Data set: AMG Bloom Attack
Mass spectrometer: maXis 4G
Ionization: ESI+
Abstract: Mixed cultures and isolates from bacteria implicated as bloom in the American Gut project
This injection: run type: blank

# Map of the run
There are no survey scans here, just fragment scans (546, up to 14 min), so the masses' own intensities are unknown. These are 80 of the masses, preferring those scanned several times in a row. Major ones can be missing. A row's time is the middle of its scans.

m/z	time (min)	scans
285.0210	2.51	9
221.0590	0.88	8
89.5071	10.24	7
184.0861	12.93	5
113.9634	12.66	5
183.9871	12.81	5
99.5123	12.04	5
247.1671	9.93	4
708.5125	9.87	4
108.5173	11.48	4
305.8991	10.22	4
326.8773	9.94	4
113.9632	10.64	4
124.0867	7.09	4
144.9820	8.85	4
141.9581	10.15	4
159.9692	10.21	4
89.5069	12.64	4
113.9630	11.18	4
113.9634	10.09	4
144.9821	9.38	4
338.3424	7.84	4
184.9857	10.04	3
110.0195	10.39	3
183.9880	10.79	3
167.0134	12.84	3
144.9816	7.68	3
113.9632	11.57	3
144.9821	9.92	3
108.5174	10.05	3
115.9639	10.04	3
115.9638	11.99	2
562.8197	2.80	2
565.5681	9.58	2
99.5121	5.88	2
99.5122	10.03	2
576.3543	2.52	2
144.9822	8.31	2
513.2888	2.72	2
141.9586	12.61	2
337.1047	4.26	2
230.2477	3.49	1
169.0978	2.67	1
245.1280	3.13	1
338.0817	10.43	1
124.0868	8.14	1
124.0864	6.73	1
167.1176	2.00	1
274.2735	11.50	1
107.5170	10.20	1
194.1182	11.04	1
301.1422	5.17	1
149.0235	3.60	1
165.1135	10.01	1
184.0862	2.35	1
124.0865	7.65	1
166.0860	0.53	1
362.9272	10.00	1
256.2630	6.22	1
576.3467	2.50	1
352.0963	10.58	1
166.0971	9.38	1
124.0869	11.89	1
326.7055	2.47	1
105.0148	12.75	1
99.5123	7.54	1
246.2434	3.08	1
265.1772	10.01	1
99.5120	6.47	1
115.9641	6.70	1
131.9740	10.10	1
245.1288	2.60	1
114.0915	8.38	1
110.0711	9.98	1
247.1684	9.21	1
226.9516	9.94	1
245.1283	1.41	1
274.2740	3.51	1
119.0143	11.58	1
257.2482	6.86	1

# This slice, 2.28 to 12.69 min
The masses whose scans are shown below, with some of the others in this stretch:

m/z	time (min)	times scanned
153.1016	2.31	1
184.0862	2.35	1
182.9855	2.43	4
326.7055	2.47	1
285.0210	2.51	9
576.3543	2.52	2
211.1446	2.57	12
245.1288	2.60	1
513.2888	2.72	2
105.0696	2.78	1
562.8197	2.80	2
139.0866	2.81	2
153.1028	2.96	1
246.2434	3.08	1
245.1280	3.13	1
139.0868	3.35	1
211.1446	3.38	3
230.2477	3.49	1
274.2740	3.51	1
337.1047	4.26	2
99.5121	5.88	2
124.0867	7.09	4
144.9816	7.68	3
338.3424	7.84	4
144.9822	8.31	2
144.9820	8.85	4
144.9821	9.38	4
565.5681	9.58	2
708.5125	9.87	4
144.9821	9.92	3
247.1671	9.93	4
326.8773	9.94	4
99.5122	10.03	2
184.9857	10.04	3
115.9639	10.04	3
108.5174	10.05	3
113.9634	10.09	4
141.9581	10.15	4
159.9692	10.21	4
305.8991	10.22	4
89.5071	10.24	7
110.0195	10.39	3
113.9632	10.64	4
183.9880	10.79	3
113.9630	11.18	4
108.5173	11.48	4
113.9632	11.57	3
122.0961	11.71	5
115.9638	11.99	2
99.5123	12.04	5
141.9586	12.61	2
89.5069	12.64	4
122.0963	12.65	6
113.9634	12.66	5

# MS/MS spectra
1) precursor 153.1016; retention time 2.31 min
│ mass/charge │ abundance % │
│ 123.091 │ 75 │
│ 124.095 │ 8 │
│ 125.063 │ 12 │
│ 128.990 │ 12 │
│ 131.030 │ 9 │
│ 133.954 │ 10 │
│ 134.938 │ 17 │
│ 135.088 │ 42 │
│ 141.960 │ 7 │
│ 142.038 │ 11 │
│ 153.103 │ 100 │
The ion is C8H13N2O+. This scan alone may not settle the call.

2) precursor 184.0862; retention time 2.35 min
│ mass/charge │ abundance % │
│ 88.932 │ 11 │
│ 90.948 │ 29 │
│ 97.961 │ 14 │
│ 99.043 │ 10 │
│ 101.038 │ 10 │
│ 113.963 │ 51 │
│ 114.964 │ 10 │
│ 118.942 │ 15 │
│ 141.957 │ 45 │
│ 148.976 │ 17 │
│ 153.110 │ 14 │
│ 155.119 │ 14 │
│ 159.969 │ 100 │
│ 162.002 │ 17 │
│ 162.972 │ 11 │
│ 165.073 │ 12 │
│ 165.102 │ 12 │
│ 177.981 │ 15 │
Likely inorganic or metal-containing ion. This scan alone may not settle the call. Estimated probability 0.78.

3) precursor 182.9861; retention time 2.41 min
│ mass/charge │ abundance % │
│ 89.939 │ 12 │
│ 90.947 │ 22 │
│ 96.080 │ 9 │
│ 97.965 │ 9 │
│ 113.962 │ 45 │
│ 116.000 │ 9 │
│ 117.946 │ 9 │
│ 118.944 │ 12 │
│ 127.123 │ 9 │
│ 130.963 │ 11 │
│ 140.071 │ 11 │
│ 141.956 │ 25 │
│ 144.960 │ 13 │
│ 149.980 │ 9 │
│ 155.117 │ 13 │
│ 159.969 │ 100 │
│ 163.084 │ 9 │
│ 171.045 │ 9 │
Likely inorganic or metal-containing ion. This scan alone may not settle the call. Estimated probability 0.78.

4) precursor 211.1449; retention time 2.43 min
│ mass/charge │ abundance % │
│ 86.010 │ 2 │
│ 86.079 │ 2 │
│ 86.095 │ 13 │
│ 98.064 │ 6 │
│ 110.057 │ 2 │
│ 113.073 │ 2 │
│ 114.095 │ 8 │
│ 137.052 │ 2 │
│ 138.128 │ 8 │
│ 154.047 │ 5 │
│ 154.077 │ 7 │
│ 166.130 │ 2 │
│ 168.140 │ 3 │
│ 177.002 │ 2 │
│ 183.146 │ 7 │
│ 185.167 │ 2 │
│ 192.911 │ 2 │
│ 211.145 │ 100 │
[M+H]+ of C11H18N2O2; a weak lead is Cyclo(proline-leucine), CC(C)CC1NC(=O)C2CCCN2C1=O or something close to it.

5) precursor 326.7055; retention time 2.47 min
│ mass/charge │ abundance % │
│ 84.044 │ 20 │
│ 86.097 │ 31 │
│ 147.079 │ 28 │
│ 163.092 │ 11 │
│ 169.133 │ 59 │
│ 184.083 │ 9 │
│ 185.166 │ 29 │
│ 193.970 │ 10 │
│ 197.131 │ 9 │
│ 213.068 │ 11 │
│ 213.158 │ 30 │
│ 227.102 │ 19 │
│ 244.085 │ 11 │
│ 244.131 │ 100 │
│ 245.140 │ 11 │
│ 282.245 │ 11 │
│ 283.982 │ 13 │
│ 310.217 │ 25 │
Unassigned.

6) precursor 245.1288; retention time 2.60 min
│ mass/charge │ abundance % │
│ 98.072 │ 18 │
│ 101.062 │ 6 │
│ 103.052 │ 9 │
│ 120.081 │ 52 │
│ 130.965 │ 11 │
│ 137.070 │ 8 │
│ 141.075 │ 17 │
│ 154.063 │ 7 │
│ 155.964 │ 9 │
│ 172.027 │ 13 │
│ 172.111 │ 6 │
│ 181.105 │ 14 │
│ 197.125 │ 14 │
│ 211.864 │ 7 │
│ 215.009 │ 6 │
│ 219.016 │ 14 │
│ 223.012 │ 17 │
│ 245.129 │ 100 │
Likely formula C14H16N2O2 ([M+H]+, ion C14H17N2O2+).

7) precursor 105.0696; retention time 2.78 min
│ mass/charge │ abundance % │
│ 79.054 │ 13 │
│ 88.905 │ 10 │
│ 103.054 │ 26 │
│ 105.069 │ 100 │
The ion is C8H9+.

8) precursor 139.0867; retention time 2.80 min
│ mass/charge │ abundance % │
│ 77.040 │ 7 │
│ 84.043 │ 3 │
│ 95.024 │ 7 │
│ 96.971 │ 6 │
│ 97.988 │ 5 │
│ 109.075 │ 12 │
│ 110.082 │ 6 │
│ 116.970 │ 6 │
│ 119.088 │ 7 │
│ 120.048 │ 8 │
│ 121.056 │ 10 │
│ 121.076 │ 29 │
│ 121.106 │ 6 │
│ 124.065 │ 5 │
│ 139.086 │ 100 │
Likely formula C7H10N2O ([M+H]+, ion C7H11N2O+).

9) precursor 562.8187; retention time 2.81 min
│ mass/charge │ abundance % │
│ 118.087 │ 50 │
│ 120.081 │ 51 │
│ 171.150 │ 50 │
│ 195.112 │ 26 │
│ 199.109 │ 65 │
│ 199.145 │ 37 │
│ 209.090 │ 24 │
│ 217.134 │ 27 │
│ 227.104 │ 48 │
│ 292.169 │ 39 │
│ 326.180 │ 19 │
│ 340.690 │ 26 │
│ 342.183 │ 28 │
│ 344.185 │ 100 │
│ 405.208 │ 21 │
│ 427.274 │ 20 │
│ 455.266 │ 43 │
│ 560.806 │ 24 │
Unassigned.

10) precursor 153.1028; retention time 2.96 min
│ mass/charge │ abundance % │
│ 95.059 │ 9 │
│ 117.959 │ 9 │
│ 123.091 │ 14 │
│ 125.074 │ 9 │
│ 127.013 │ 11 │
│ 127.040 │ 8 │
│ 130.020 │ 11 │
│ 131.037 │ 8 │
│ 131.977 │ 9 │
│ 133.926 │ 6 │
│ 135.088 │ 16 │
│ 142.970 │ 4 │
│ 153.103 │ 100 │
The ion is C8H13N2O+. This scan alone may not settle the call.

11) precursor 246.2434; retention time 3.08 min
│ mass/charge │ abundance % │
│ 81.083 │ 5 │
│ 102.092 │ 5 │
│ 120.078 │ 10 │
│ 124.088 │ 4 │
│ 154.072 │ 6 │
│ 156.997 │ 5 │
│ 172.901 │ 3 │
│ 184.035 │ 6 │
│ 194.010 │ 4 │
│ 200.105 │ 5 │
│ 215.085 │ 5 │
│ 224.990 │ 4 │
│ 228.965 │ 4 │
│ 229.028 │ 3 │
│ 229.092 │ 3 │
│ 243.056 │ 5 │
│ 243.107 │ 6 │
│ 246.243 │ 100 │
Best ion formula, uncertain: C14H32NO2+. This scan alone may not settle the call.

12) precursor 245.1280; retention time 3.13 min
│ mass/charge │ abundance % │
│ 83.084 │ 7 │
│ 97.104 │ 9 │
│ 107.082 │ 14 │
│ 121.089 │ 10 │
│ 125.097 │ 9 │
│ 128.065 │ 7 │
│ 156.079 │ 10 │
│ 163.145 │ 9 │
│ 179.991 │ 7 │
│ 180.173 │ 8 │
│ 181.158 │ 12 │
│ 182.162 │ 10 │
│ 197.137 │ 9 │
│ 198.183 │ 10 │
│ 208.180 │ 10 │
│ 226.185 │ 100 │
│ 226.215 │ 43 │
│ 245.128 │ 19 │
Best ion formula, uncertain: C14H17N2O2+. This scan alone may not settle the call. Some main peaks are unassigned, so the spectrum may be mixed.

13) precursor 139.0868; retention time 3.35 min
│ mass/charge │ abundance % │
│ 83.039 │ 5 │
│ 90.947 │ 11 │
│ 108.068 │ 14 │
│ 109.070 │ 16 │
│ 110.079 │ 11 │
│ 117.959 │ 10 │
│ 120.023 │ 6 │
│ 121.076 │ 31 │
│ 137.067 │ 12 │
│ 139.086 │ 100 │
Likely formula C7H10N2O ([M+H]+, ion C7H11N2O+).

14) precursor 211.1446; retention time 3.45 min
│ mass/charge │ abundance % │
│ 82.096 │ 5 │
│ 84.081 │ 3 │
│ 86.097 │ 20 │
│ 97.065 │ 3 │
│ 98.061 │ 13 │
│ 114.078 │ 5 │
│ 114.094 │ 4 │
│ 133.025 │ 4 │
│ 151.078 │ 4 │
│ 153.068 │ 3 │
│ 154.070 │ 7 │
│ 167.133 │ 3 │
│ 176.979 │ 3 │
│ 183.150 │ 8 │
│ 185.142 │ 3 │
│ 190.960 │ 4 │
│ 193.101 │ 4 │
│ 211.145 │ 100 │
Best ion formula, uncertain: C11H19N2O2+.

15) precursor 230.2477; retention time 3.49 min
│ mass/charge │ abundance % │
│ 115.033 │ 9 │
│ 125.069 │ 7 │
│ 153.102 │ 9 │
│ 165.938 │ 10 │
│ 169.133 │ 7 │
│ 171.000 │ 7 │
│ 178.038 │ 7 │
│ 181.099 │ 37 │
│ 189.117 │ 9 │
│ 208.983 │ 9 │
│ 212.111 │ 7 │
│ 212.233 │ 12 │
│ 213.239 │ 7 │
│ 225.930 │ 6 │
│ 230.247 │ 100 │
Best ion formula, uncertain: C14H32NO+. This scan alone may not settle the call.

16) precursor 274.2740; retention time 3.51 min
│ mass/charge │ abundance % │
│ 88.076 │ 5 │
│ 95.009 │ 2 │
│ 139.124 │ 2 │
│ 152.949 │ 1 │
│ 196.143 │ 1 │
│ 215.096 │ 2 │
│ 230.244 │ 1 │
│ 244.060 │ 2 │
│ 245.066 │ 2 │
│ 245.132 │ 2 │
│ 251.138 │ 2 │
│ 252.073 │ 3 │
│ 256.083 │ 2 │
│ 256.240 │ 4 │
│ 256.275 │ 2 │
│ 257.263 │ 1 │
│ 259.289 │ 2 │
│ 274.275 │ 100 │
Best ion formula, uncertain: C16H36NO2+.

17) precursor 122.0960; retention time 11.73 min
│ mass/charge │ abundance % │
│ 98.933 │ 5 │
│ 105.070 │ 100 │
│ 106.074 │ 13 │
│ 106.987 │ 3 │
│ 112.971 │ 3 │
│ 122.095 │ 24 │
The ion is C8H12N+. Estimated probability 1.00.
Peaks:
- m/z 122.095 C8H12N+ precursor
- m/z 105.070 C8H9+

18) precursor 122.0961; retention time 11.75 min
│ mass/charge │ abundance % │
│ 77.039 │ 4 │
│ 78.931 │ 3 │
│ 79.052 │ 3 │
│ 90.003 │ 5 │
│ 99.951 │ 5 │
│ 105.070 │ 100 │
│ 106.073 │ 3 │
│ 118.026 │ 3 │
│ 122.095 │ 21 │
The ion is C8H12N+. Estimated probability 1.00. Class: Benzene and substituted derivatives.
Peaks:
- m/z 122.095 C8H12N+ precursor
- m/z 105.070 C8H9+

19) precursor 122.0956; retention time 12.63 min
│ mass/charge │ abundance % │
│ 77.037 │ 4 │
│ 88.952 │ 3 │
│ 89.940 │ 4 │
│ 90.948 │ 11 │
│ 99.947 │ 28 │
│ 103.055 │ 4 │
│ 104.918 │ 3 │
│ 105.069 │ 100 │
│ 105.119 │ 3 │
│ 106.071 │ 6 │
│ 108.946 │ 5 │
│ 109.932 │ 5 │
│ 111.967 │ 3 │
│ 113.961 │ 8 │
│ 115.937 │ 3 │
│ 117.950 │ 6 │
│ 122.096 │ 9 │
The ion is C8H12N+. Estimated probability 0.98. Class: Benzene and substituted derivatives.
Peaks:
- m/z 122.096 C8H12N+ precursor
- m/z 105.069 C8H9+

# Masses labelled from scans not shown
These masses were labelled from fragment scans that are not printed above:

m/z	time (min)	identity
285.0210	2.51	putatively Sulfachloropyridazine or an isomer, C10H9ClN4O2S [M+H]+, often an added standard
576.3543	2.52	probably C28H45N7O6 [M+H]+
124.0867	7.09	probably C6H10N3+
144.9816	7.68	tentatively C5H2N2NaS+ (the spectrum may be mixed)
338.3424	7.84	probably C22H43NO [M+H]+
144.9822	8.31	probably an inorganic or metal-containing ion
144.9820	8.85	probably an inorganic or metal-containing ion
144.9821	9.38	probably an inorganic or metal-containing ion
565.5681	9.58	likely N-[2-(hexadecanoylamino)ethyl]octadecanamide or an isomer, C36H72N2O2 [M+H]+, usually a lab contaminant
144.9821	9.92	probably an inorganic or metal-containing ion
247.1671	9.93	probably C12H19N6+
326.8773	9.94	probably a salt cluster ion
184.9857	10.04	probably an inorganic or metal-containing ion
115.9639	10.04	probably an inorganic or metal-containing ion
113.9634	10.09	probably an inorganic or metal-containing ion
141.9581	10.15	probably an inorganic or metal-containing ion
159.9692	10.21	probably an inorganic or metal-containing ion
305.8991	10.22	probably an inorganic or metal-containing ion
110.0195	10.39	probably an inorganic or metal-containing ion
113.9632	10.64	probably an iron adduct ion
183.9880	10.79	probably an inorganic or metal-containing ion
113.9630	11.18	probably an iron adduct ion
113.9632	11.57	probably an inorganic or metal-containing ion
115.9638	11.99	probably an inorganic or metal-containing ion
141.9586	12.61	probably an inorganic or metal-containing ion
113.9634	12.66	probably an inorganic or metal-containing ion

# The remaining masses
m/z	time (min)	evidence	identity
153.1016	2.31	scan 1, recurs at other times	probably C8H13N2O+ (perhaps background, or a peak's tail)
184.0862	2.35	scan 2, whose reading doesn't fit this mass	unknown
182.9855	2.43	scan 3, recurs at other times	probably an inorganic or metal-containing ion (perhaps background, or a peak's tail)
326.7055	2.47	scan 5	unknown
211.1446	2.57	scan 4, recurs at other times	tentatively Cyclo(proline-leucine) or an isomer, C11H18N2O2 [M+H]+ (perhaps background, or a peak's tail)
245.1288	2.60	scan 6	probably C14H16N2O2 [M+H]+
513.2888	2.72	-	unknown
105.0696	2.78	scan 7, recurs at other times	probably C8H9+ (perhaps background, or a peak's tail)
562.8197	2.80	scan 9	unknown
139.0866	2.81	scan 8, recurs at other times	probably C7H10N2O [M+H]+ (perhaps background, or a peak's tail)
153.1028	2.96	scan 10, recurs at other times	probably C8H13N2O+ (perhaps background, or a peak's tail)
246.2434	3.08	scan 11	tentatively C14H32NO2+
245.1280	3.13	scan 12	tentatively C14H17N2O2+ (the spectrum may be mixed)
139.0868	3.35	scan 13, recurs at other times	probably C7H10N2O [M+H]+ (perhaps background, or a peak's tail)
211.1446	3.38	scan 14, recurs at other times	tentatively C11H19N2O2+ (perhaps background, or a peak's tail)
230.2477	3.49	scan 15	tentatively C14H32NO+
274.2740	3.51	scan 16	tentatively C16H36NO2+
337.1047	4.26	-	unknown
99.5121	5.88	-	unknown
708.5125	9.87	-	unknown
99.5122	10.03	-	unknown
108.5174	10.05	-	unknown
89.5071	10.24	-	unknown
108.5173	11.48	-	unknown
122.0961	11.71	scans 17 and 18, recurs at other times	C8H12N+ (perhaps background, or a peak's tail)
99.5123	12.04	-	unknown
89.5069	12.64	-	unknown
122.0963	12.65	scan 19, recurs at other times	C8H12N+ (perhaps background, or a peak's tail)